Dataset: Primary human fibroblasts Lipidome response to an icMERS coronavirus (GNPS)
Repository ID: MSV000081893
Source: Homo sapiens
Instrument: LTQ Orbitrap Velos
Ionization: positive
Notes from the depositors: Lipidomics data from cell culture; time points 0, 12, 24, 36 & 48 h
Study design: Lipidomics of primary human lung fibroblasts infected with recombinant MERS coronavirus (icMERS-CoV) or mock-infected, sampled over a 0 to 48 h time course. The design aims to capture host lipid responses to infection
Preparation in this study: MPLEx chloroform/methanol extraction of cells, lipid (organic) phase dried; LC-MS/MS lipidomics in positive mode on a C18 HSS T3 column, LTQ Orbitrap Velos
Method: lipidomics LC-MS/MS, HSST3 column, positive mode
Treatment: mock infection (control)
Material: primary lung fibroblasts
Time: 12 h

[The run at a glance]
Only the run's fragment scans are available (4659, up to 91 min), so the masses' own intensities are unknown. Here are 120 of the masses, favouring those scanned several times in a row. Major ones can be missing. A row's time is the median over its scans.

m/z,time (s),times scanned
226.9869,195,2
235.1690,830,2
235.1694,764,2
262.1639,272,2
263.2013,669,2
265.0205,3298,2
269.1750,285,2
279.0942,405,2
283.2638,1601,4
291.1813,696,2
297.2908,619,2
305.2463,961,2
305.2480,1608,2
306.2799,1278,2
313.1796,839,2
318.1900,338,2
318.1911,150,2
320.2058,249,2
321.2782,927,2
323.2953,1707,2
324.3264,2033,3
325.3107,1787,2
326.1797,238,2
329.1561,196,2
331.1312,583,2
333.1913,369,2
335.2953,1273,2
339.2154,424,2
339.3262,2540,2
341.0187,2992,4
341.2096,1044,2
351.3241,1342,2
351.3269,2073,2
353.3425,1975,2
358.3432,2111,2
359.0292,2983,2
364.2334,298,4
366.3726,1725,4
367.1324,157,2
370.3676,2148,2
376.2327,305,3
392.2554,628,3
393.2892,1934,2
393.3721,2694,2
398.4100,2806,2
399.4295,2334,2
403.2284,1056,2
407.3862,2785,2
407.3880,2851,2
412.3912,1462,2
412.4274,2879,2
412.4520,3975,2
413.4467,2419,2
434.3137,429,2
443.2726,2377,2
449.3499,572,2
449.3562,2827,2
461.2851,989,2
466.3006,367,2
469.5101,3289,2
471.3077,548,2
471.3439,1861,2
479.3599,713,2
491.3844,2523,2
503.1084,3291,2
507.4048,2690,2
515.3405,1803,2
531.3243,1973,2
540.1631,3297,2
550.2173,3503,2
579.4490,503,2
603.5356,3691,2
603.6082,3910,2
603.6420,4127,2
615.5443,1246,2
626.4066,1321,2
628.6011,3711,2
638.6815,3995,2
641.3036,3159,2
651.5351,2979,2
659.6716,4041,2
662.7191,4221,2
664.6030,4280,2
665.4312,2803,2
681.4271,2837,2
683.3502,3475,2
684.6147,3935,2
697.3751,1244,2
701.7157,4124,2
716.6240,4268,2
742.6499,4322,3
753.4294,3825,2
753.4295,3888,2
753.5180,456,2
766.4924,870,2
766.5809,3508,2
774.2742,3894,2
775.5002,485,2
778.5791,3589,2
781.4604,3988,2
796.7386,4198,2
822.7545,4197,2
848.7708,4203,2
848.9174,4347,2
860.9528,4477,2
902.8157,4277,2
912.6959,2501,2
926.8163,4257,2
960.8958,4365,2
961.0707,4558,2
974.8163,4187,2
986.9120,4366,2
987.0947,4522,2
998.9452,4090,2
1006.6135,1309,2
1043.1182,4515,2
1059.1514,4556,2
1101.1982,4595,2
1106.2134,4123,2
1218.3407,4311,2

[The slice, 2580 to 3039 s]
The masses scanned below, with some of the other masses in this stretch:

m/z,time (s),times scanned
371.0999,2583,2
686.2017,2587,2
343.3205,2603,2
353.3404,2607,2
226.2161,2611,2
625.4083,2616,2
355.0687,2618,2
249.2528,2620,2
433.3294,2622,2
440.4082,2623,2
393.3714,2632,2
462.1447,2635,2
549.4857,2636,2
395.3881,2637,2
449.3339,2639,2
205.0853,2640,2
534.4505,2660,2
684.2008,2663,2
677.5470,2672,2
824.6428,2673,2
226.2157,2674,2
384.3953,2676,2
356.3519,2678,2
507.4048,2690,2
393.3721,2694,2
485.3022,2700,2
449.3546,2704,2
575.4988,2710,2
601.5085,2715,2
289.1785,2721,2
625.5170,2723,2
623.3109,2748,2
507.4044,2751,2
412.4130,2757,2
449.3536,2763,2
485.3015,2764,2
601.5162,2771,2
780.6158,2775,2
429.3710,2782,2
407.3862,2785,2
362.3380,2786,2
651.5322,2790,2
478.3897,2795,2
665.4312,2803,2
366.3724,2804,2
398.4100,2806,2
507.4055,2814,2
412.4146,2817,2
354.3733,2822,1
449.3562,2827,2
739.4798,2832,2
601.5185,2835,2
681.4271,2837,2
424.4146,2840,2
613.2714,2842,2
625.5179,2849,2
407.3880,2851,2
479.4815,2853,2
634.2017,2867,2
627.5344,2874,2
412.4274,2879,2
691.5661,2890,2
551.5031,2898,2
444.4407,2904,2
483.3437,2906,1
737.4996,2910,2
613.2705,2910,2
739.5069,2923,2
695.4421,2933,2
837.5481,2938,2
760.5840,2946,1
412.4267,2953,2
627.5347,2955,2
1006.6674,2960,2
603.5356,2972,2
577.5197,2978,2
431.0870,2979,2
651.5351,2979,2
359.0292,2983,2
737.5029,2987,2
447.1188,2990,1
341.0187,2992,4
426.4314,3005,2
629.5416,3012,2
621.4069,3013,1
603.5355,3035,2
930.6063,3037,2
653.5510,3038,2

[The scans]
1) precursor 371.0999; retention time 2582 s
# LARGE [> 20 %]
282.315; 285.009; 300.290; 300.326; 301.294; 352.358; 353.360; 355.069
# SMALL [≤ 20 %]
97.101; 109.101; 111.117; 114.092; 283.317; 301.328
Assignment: Likely siloxane background ion. This scan alone may not settle the call. (p = 0.85)

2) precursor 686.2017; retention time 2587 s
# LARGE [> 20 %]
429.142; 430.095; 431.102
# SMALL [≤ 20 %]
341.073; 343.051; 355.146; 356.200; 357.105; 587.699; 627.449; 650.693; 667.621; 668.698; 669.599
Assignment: Likely siloxane background ion. This scan alone may not settle the call. (p = 0.93)

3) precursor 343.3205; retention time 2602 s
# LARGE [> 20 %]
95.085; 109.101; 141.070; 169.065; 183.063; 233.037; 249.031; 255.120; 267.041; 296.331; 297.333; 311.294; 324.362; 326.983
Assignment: Composition C21H43O3+; not identified further.

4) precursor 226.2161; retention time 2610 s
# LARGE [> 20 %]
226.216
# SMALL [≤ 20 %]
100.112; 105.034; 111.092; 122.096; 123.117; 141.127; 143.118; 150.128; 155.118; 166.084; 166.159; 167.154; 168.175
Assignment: Tentative composition C14H28NO+. This scan alone may not settle the call. (p = 0.73).
Annotated peaks:
- 100.112 = C6H14N+
- 122.096 = C8H12N+
- 123.117 = C9H15+
- 141.127 = C9H17O+
- 166.159 = C11H20N+
- 168.175 = C11H22N+
- 226.216 = C14H28NO+ (precursor)

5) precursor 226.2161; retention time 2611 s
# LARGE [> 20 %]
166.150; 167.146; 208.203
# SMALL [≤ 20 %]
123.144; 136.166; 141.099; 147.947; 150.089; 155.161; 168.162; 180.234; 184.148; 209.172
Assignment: Tentative composition C14H28NO+. This scan alone may not settle the call. Some main peaks are unassigned, so the spectrum may be mixed.

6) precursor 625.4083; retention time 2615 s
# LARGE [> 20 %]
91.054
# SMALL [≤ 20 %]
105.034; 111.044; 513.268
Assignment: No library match. Ranked ion formulas (unconfirmed): C38H57O7+, score 0.09. Low-mass fragments fit 91.054 C7H7+.

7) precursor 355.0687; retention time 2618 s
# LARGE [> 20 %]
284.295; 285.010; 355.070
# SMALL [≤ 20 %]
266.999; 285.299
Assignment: Likely siloxane background ion. (p = 0.95)

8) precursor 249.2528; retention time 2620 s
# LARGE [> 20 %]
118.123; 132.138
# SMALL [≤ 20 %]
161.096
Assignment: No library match. Formula: undetermined. Low-mass fragments fit 132.138 C7H18NO+, 118.123 C6H16NO+.

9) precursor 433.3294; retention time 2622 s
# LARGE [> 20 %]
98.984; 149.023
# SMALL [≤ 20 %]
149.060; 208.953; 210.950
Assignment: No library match. Ranked ion formulas (unconfirmed): C25H46NaO4+, score 0.11.

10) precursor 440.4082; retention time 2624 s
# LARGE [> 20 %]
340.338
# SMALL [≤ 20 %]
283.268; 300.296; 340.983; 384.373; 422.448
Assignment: Tentative composition C27H54NO3+. This scan alone may not settle the call. Some main peaks are unassigned, so the spectrum may be mixed.

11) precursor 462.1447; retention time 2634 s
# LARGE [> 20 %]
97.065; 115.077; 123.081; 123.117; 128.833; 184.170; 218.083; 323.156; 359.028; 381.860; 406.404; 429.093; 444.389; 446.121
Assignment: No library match. Formula: undetermined. Low-mass fragments fit 123.117 C9H15+, 97.065 C6H9O+.

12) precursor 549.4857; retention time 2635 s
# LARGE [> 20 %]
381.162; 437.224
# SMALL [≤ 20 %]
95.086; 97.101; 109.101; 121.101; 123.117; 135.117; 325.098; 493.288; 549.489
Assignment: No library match. Formula: undetermined. Low-mass fragments fit 135.117 C10H15+, 123.117 C9H15+, 121.101 C9H13+, 109.101 C8H13+, 97.101 C7H13+, 95.086 C7H11+.

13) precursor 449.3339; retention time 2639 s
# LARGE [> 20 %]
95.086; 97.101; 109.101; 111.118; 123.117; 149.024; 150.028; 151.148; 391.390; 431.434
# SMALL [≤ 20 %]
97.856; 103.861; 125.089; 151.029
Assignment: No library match. Formula: undetermined. Low-mass fragments fit 151.148 C11H19+, 123.117 C9H15+, 111.118 C8H15+, 109.101 C8H13+, 97.101 C7H13+, 95.086 C7H11+.

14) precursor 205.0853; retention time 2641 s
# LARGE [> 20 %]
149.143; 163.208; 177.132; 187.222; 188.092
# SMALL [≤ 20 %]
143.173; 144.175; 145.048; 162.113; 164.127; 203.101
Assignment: Tentative composition C12H13O3+. This scan alone may not settle the call. Some main peaks are unassigned, so the spectrum may be mixed.

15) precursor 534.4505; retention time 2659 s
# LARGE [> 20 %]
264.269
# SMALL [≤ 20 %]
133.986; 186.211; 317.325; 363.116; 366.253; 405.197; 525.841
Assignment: Tentative composition C33H60NO4+. This scan alone may not settle the call. (p = 0.78).
Annotated peaks:
- 264.269 = C18H34N+

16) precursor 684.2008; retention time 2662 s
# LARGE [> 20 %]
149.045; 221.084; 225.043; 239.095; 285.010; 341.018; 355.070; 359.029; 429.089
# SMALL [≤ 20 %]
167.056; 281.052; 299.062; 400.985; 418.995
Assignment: Likely siloxane background ion. (p = 0.95)

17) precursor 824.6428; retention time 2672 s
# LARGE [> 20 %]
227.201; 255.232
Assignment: C44H90NO12+; most likely C44H86O12 as [M+NH4]+. No structure assigned. (p = 0.97). Class: Glycerolipids.
Annotated peaks:
- 227.201 = C14H27O2+
- 255.232 = C16H31O2+
Ranked candidates for C44H86O12 [M+NH4]+:
- 0.23 CCCCCCCCCCCCCC(=O)OCCOCCOCCOCCOCCOCCOCCOCCOCCOC(=O)CCCCCCCCCCC (in silico)
- 0.77 something else

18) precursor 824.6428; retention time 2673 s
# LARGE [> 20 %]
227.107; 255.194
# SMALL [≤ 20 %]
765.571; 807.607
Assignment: C44H90NO12+; most likely C44H86O12 as [M+NH4]+. No structure assigned. (p = 0.89). Class: Glycerolipids. This scan alone may not settle the call.
Annotated peaks:
- 227.107 = C15H15O2+
- 255.194 = C15H27O3+
- 765.571 = C41H81O12+
Ranked candidates for C44H86O12 [M+NH4]+:
- 0.19 CCCCCCCCCCCCCC(=O)OCCOCCOCCOCCOCCOCCOCCOCCOCCOC(=O)CCCCCCCCCCC (in silico)
- 0.81 something else

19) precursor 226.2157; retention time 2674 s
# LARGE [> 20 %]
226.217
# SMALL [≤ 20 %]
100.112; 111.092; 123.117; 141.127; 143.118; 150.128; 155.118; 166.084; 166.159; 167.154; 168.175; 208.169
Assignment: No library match. Formula: undetermined. Low-mass fragments fit 167.154 C10H19N2+, 166.159 C11H20N+, 123.117 C9H15+, 100.112 C6H14N+.

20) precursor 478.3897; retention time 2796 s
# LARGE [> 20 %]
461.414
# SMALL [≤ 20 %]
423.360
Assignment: Tentative composition C29H52NO4+. Some main peaks are unassigned, so the spectrum may be mixed.

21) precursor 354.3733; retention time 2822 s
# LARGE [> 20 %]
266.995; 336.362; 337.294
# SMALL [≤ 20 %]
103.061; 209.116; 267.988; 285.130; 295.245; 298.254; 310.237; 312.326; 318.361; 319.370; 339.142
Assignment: Tentative composition C23H48NO+.

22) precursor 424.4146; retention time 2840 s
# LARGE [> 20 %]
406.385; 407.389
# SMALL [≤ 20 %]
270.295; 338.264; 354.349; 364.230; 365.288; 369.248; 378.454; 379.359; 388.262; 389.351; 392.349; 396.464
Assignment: Tentative composition C27H54NO2+.

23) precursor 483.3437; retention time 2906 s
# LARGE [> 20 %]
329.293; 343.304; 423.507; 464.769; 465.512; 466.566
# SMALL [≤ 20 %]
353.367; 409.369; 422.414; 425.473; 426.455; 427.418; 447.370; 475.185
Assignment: Tentative composition C26H47N2O6+.

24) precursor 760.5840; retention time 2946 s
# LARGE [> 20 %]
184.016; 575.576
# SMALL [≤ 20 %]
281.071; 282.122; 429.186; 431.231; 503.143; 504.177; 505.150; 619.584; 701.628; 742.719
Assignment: A weak lead: PC 34:1, C42H83NO8P, [M]+. (p = 0.56).
Annotated peaks:
- 184.016 = C7H7NO3P+
- 575.576 = C39H75O2+

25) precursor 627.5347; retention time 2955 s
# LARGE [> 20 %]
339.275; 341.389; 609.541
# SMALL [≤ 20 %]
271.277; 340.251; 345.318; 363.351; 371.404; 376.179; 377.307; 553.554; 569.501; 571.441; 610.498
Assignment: Tentative composition C41H71O4+. This scan alone may not settle the call. Some main peaks are unassigned, so the spectrum may be mixed.

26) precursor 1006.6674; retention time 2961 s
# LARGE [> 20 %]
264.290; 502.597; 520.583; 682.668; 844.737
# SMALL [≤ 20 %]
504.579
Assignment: Tentative composition C52H96NO17+. This scan alone may not settle the call. Some main peaks are unassigned, so the spectrum may be mixed.

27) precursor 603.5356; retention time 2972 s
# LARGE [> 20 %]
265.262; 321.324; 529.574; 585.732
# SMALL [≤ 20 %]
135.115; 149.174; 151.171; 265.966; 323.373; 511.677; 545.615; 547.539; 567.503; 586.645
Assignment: Tentative composition C39H71O4+. This scan alone may not settle the call.

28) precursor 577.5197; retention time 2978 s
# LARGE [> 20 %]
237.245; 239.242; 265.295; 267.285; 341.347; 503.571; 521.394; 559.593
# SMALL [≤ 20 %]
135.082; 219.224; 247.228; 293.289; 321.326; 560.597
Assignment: Composition C37H69O4+; not identified further. This scan alone may not settle the call.

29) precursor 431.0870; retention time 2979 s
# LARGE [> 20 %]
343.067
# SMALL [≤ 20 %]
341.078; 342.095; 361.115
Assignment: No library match. Ranked ion formulas (unconfirmed): C15H19N4O9S+, score 0.32.

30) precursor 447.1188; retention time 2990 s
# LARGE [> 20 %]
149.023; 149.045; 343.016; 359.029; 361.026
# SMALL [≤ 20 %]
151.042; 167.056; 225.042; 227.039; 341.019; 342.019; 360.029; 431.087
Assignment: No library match. Formula: undetermined.

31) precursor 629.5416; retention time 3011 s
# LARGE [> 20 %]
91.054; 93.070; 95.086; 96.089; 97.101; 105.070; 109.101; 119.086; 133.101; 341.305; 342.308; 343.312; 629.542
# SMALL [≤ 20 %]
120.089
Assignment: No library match. Formula: undetermined. Low-mass fragments fit 133.101 C10H13+, 119.086 C9H11+, 109.101 C8H13+, 105.070 C8H9+, 97.101 C7H13+, 95.086 C7H11+, 93.070 C7H9+, 91.054 C7H7+.

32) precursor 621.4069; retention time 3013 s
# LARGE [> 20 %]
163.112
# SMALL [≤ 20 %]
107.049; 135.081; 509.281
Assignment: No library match. Ranked ion formulas (unconfirmed): C39H58O4P+, score 0.17.

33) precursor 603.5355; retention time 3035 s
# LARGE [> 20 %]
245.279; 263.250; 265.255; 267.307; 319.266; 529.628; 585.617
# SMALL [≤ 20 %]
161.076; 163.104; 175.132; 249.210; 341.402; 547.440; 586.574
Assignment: Composition C39H71O4+; not identified further.

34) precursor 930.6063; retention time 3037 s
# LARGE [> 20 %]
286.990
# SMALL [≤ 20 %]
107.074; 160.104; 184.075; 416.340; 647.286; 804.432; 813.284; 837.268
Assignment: A weak lead: PI 40:5, C49H85O13P, [M+NH4]+. (p = 0.57).
Annotated peaks:
- 184.075 = C12H10NO+
- 647.286 = C30H48O13P+

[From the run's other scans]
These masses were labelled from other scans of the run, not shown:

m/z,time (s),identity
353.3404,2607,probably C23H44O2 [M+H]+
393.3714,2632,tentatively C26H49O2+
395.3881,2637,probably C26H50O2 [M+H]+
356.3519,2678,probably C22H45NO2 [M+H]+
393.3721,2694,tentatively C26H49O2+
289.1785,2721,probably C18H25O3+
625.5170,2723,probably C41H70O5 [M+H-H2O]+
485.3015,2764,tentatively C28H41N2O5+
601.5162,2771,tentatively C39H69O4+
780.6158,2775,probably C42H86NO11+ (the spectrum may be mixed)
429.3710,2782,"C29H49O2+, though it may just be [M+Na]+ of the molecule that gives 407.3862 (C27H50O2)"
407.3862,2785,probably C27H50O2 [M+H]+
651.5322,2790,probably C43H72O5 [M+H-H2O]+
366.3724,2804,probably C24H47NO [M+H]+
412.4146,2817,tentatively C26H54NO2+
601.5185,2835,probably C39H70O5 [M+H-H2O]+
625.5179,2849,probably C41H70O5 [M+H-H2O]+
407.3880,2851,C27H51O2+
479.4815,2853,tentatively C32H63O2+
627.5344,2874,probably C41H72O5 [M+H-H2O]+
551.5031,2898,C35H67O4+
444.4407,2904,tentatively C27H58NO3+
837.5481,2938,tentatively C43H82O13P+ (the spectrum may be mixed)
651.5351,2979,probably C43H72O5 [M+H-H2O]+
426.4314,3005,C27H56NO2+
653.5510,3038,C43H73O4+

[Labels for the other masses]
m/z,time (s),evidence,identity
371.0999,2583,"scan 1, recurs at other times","probably a siloxane background ion (perhaps background, or a peak's tail)"
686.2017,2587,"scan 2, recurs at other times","probably a siloxane background ion (perhaps background, or a peak's tail)"
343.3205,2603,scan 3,probably C21H43O3+
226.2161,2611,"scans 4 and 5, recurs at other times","tentatively C14H28NO+ (perhaps background, or a peak's tail)"
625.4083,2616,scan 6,not assigned
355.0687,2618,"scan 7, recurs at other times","probably a siloxane background ion (perhaps background, or a peak's tail)"
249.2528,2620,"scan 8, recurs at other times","not assigned (perhaps background, or a peak's tail)"
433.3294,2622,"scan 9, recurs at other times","not assigned (perhaps background, or a peak's tail)"
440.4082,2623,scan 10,tentatively C27H54NO3+ (the spectrum may be mixed)
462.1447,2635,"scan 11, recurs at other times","not assigned (perhaps background, or a peak's tail)"
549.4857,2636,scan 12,not assigned
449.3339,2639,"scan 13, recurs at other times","not assigned (perhaps background, or a peak's tail)"
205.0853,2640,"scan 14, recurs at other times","tentatively C12H13O3+ (the spectrum may be mixed) (perhaps background, or a peak's tail)"
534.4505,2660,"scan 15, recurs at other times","tentatively C33H60NO4+ (perhaps background, or a peak's tail)"
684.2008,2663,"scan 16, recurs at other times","probably a siloxane background ion (perhaps background, or a peak's tail)"
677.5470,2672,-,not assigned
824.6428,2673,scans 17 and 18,probably C44H86O12 [M+NH4]+
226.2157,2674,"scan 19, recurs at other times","not assigned (perhaps background, or a peak's tail)"
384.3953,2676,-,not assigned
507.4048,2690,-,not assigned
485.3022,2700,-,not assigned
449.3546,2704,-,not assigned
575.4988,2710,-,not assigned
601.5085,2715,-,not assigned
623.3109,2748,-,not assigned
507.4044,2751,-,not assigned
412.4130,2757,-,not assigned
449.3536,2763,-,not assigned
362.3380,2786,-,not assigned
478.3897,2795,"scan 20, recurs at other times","tentatively C29H52NO4+ (the spectrum may be mixed) (perhaps background, or a peak's tail)"
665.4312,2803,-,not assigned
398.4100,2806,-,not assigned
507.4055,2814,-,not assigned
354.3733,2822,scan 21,tentatively C23H48NO+
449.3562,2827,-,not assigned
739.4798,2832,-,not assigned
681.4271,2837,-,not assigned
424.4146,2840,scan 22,tentatively C27H54NO2+
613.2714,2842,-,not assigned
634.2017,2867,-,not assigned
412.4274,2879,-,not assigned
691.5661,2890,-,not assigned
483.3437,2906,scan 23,tentatively C26H47N2O6+
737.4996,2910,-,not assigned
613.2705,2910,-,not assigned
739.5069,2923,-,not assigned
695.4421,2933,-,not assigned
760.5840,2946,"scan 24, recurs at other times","tentatively PC 34:1, C42H83NO8P [M]+ (perhaps background, or a peak's tail)"
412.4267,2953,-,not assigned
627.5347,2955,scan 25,tentatively C41H71O4+ (the spectrum may be mixed)
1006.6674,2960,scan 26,tentatively C52H96NO17+ (the spectrum may be mixed)
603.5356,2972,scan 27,tentatively C39H71O4+
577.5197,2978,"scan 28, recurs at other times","probably C37H69O4+ (perhaps background, or a peak's tail)"
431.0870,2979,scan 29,not assigned
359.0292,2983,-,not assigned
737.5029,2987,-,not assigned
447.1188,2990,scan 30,not assigned
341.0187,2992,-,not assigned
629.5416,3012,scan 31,not assigned
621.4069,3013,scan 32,not assigned
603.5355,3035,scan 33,probably C39H71O4+
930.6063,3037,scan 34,"tentatively PI 40:5, C49H85O13P [M+NH4]+"